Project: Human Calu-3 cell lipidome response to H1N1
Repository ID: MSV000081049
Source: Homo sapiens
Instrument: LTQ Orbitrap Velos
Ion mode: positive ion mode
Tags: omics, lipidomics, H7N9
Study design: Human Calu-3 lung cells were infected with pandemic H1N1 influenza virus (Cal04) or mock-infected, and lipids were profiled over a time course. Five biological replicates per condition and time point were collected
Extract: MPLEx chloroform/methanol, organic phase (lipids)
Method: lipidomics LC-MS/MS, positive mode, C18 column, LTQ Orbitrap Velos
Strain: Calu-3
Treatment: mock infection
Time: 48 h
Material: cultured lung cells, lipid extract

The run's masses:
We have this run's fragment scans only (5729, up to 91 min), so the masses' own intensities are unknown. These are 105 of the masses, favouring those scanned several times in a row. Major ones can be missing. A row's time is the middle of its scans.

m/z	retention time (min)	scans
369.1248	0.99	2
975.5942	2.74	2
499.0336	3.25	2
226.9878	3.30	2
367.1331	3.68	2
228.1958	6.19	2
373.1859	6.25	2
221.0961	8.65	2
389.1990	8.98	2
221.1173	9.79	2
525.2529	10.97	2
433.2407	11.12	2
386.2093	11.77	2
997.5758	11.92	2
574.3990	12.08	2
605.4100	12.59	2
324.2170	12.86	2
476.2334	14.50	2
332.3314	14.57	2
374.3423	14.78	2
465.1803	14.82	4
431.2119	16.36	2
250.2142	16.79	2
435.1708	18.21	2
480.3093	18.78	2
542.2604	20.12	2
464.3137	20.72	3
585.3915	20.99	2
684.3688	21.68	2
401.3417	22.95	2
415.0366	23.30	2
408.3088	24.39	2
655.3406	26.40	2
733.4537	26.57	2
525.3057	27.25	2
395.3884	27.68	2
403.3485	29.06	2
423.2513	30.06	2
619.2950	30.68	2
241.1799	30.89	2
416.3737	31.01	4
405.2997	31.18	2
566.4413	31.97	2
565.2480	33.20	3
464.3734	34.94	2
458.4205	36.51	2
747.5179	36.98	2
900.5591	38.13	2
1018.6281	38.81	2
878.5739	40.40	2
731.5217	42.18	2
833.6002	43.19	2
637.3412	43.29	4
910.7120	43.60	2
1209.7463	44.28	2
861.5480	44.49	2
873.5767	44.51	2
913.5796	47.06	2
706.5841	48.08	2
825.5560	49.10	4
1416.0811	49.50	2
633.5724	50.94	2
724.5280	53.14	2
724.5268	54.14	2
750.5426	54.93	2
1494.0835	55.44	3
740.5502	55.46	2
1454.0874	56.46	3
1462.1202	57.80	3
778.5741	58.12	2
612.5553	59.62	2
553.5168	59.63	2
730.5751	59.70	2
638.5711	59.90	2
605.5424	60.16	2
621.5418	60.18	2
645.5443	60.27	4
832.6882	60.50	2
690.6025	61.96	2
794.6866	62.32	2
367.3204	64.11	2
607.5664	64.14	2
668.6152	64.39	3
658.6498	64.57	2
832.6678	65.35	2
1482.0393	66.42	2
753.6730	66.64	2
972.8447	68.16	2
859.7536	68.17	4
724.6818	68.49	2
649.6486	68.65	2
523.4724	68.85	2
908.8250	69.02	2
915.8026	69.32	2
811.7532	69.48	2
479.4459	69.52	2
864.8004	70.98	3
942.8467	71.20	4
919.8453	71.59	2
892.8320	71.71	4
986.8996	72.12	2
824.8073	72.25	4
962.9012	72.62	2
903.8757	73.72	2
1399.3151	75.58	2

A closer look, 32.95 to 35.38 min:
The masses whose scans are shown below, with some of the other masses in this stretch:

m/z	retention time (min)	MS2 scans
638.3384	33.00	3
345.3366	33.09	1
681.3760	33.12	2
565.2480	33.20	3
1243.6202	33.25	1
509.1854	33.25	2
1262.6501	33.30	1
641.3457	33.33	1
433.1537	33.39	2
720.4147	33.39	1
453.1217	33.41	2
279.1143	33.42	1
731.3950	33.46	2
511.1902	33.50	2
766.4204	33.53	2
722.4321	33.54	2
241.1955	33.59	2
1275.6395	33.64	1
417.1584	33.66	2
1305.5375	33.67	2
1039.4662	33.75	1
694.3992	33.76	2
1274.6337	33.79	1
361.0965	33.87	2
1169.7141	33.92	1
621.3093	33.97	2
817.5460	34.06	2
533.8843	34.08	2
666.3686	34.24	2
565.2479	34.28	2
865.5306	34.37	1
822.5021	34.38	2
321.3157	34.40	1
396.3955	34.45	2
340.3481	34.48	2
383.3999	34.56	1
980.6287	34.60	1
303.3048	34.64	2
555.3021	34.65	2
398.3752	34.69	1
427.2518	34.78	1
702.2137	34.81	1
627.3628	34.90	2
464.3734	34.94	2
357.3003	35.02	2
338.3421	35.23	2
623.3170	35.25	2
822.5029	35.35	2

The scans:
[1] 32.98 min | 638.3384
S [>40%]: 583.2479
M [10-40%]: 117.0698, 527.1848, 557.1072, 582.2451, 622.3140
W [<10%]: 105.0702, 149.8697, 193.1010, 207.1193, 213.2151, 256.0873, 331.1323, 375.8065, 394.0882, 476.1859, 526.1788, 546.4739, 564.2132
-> By mass alone: 117.0698 C9H9+, 105.0702 C8H9+. Formula: undetermined. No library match.

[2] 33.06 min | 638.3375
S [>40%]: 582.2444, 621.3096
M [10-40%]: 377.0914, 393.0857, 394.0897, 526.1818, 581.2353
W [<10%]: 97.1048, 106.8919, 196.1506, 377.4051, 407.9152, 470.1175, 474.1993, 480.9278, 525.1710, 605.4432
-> Tentative composition C33H54NO7P2+. This ion alone may not settle the call.

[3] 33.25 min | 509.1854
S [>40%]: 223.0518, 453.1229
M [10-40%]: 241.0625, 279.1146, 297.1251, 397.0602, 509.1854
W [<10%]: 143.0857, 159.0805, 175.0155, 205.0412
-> Reads as metal adduct ion. Confidence 0.66.

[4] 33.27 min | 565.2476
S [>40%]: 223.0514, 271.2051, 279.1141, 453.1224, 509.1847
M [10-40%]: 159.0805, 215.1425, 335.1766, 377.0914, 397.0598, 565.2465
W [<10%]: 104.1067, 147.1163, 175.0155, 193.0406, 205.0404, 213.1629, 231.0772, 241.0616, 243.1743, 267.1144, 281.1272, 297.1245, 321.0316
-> Tentative composition C29H43O7P2+. Confidence 0.58.
Assigned peaks:
- m/z 565.2465 C29H43O7P2+ (precursor)
- m/z 509.1847 C25H35O7P2+
- m/z 453.1224 C21H27O7P2+
- m/z 397.0598 C17H19O7P2+
- m/z 377.0914 C15H23O7P2+
- m/z 335.1766 C19H28O3P+
- m/z 297.1245 C15H22O4P+
- m/z 279.1141 C15H20O3P+
- m/z 271.2051 C19H27O+
- m/z 243.1743 C17H23O+
- m/z 241.0616 C11H14O4P+
- m/z 223.0514 C11H12O3P+
- m/z 215.1425 C15H19O+
- m/z 213.1629 C16H21+
- m/z 175.0155 C6H8O4P+
- m/z 159.0805 C11H11O+

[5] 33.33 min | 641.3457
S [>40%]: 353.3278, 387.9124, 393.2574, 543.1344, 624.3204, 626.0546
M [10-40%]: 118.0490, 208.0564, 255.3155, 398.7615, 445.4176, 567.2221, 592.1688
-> Precursor loses NH3 to 624.3204. Formula candidates: C41H45N4O3+, score 0.29; C39H46N4NaO3+, score 0.10. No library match.

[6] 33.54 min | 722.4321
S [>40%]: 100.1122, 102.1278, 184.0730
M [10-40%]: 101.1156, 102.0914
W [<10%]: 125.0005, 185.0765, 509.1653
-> By mass alone: 102.1278 C6H16N+, 102.0914 C5H12NO+, 100.1122 C6H14N+. Formula: undetermined. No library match.

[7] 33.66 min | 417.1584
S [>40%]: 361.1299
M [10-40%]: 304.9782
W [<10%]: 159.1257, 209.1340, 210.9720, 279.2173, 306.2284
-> Tentative composition C19H31O6P2+. A better scan would help confirm this.

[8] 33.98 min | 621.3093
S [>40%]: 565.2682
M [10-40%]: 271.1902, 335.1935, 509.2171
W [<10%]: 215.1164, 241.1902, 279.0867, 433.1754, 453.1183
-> Ion formula C33H51O7P2+; adduct and structure open. A better scan would help confirm this.

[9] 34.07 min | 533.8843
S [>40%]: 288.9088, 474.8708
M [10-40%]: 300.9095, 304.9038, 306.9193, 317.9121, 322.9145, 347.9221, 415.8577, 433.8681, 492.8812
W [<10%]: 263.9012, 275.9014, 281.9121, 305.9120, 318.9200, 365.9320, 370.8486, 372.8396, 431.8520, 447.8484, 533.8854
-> Reads as inorganic or metal-containing ion. Confidence 0.80.

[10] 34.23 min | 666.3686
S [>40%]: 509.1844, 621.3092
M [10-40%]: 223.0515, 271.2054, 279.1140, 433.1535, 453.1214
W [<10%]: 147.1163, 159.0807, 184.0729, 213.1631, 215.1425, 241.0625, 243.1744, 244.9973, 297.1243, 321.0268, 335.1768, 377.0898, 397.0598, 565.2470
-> Precursor loses C2H7N to 621.3092. By mass alone: 147.1163 C11H15+. Formula candidates: C35H58NO7P2+, score 0.21. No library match.

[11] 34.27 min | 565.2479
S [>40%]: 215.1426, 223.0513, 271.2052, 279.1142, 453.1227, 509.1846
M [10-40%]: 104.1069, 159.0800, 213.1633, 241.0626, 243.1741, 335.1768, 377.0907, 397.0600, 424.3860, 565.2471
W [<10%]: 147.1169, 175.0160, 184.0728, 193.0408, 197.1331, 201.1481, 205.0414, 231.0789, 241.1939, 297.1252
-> Tentative composition C29H43O7P2+. Confidence 0.58.
Assigned peaks:
- m/z 565.2471 C29H43O7P2+ (precursor)
- m/z 509.1846 C25H35O7P2+
- m/z 453.1227 C21H27O7P2+
- m/z 397.0600 C17H19O7P2+
- m/z 377.0907 C15H23O7P2+
- m/z 335.1768 C19H28O3P+
- m/z 297.1252 C15H22O4P+
- m/z 279.1142 C15H20O3P+
- m/z 271.2052 C19H27O+
- m/z 243.1741 C17H23O+
- m/z 241.0626 C11H14O4P+
- m/z 223.0513 C11H12O3P+
- m/z 215.1426 C15H19O+
- m/z 213.1633 C16H21+
- m/z 201.1481 C11H21O3+
- m/z 159.0800 C11H11O+

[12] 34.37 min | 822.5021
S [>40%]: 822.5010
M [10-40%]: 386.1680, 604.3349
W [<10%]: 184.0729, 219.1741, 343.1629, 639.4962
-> Tentative composition C48H69N3NaO7+. Confidence 0.66. Likely class: Benzene and substituted derivatives.
Assigned peaks:
- m/z 822.5010 C48H69N3NaO7+ (precursor)
- m/z 604.3349 C33H47N3NaO6+
- m/z 386.1680 C18H25N3NaO5+
- m/z 219.1741 C15H23O+
Ranked candidates for C48H69N3O7 [M+Na]+:
- CC(C)(C)c1cc(Cn2c(=O)n(Cc3cc(C(C)(C)C)c(O)c(C(C)(C)C)c3)c(=O)n(Cc3cc(C(C)(C)C)c(O)c(C(C)(C)CO)c3)c2=O)cc(C(C)(C)C)c1O (in silico) 0.06
- CC(C)(C)c1cc(Cn2c(=O)n(Cc3cc(C(C)(C)C)c(O)c(C(C)(C)C)c3)c(=O)n(Cc3cc(C(C)(C)C)c(O)c(C(C)(C)C)c3O)c2=O)cc(C(C)(C)C)c1O (in silico) 0.05
- CC(C)(C)c1cc(Cn2c(=O)n(Cc3cc(C(C)(C)C)c(O)c(C(C)(C)C)c3)c(=O)n(C(O)c3cc(C(C)(C)C)c(O)c(C(C)(C)C)c3)c2=O)cc(C(C)(C)C)c1O (in silico) 0.04
- none of these 0.85

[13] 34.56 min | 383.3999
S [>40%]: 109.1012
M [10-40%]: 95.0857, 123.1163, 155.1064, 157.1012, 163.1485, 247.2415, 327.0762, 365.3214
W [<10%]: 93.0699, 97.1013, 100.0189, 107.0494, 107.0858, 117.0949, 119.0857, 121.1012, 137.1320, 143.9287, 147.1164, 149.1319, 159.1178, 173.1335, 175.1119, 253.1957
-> By mass alone: 163.1485 C12H19+, 157.1012 C12H13+, 149.1319 C11H17+, 147.1164 C11H15+, 137.1320 C10H17+, 123.1163 C9H15+, 121.1012 C9H13+, 119.0857 C9H11+, 109.1012 C8H13+, 107.0858 C8H11+, 107.0494 C7H7O+, 97.1013 C7H13+, 95.0857 C7H11+, 93.0699 C7H9+. Formula candidates: C24H51N2O+, score 0.40. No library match.

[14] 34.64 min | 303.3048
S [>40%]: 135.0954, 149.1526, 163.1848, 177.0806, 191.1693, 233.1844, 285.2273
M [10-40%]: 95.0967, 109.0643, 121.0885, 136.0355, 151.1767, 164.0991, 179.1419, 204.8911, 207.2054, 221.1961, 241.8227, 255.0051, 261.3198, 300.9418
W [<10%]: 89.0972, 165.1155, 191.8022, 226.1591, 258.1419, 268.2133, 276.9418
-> Ion formula C22H39+; adduct and structure open. A better scan would help confirm this. Much of the strong signal is not assigned to this ion.

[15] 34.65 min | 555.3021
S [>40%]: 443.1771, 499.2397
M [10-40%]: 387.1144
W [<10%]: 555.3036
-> Likely formula C36H43O3P ([M+H]+, ion C36H44O3P+). Confidence 0.86. Likely class: Benzene and substituted derivatives.
Assigned peaks:
- m/z 555.3036 C36H44O3P+ (precursor)
- m/z 499.2397 C32H36O3P+
- m/z 443.1771 C28H28O3P+
- m/z 387.1144 C24H20O3P+

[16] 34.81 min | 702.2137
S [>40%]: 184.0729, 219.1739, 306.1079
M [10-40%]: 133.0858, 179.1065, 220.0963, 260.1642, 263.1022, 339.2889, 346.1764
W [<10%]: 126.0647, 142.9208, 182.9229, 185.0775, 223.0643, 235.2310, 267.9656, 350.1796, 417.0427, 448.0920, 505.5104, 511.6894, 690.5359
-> Formula candidates: C35H40BrF3N3O4+, score 0.83; C32H36N3O15+, score 0.11. If right, neutral C35H39BrF3N3O4, [M+H]+. Under C35H40BrF3N3O4+: assigned ions: 306.1079 C20H14F2N+, 263.1022 C13H15N2O4+, 260.1642 C16H22NO2+, 220.0963 C12H14NO3+, 219.1739 C15H23O+, 179.1065 C11H15O2+. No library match.

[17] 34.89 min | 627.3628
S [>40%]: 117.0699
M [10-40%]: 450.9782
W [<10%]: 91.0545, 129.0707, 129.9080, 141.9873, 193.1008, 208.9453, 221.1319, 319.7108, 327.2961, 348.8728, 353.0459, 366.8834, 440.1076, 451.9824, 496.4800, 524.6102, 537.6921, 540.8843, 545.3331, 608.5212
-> By mass alone: 117.0699 C9H9+, 91.0545 C7H7+. Formula: undetermined. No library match.

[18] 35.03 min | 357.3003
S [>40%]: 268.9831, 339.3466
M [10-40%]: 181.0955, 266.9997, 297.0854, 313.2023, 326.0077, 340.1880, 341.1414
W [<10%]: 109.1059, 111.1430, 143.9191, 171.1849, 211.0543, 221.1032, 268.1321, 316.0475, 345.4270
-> Tentative composition C21H41O4+. A better scan would help confirm this.

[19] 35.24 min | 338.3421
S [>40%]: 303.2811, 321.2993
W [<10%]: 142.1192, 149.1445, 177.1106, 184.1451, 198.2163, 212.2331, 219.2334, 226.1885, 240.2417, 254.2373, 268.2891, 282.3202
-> Ion formula C22H44NO+; adduct and structure open. A better scan would help confirm this. Much of the strong signal is not assigned to this ion.

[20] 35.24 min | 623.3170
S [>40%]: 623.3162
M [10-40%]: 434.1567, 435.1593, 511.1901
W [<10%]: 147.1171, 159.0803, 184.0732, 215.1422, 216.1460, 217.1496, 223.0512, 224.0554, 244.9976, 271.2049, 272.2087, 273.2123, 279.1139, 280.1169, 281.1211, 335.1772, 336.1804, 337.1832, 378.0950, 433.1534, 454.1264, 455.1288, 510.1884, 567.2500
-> Tentative composition C33H51O7P2+. What was isolated is the M+2 isotope of that ion.

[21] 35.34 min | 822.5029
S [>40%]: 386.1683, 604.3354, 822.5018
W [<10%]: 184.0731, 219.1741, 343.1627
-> Tentative composition C48H69N3NaO7+. Confidence 0.66. Likely class: Benzene and substituted derivatives.
Assigned peaks:
- m/z 822.5018 C48H69N3NaO7+ (precursor)
- m/z 386.1683 C18H25N3NaO5+
- m/z 219.1741 C15H23O+
Ranked candidates for C48H69N3O7 [M+Na]+:
- CC(C)(C)c1cc(Cn2c(=O)n(Cc3cc(C(C)(C)C)c(O)c(C(C)(C)C)c3)c(=O)n(Cc3cc(C(C)(C)C)c(O)c(C(C)(C)CO)c3)c2=O)cc(C(C)(C)C)c1O (in silico) 0.06
- CC(C)(C)c1cc(Cn2c(=O)n(Cc3cc(C(C)(C)C)c(O)c(C(C)(C)C)c3)c(=O)n(Cc3cc(C(C)(C)C)c(O)c(C(C)(C)C)c3O)c2=O)cc(C(C)(C)C)c1O (in silico) 0.05
- CC(C)(C)c1cc(Cn2c(=O)n(Cc3cc(C(C)(C)C)c(O)c(C(C)(C)C)c3)c(=O)n(C(O)c3cc(C(C)(C)C)c(O)c(C(C)(C)C)c3)c2=O)cc(C(C)(C)C)c1O (in silico) 0.04
- none of these 0.85

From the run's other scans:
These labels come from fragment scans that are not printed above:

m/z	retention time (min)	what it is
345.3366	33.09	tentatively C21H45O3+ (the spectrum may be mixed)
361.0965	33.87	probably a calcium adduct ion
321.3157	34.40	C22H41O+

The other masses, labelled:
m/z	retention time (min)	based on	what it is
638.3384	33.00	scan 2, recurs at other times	tentatively C33H54NO7P2+ (perhaps background, or a peak's tail)
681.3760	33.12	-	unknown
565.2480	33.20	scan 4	tentatively C29H43O7P2+
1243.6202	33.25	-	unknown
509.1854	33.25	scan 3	probably a metal adduct ion
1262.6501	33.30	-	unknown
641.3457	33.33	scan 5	unknown
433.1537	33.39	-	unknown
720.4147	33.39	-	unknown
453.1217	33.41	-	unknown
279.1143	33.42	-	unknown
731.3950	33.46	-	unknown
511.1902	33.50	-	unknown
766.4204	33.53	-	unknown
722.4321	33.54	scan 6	unknown
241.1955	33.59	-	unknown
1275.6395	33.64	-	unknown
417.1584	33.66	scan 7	tentatively C19H31O6P2+
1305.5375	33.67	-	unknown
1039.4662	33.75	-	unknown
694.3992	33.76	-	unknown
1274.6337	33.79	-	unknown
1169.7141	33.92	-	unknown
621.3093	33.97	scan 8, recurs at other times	probably C33H51O7P2+ (perhaps background, or a peak's tail)
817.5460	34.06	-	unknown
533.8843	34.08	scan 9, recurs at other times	probably an inorganic or metal-containing ion (perhaps background, or a peak's tail)
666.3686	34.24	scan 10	unknown
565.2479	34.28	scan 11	tentatively C29H43O7P2+
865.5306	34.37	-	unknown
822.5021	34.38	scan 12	tentatively C48H69N3NaO7+
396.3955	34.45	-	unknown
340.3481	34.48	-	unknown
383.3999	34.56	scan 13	unknown
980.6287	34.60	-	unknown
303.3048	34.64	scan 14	probably C22H39+ (the spectrum may be mixed)
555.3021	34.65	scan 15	probably C36H43O3P [M+H]+
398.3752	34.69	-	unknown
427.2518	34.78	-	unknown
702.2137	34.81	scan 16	unknown
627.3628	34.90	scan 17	unknown
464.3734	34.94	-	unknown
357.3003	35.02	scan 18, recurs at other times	tentatively C21H41O4+ (perhaps background, or a peak's tail)
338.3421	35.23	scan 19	probably C22H44NO+ (the spectrum may be mixed)
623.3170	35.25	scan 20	perhaps an isotope peak of C33H51O7P2+
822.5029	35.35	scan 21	tentatively C48H69N3NaO7+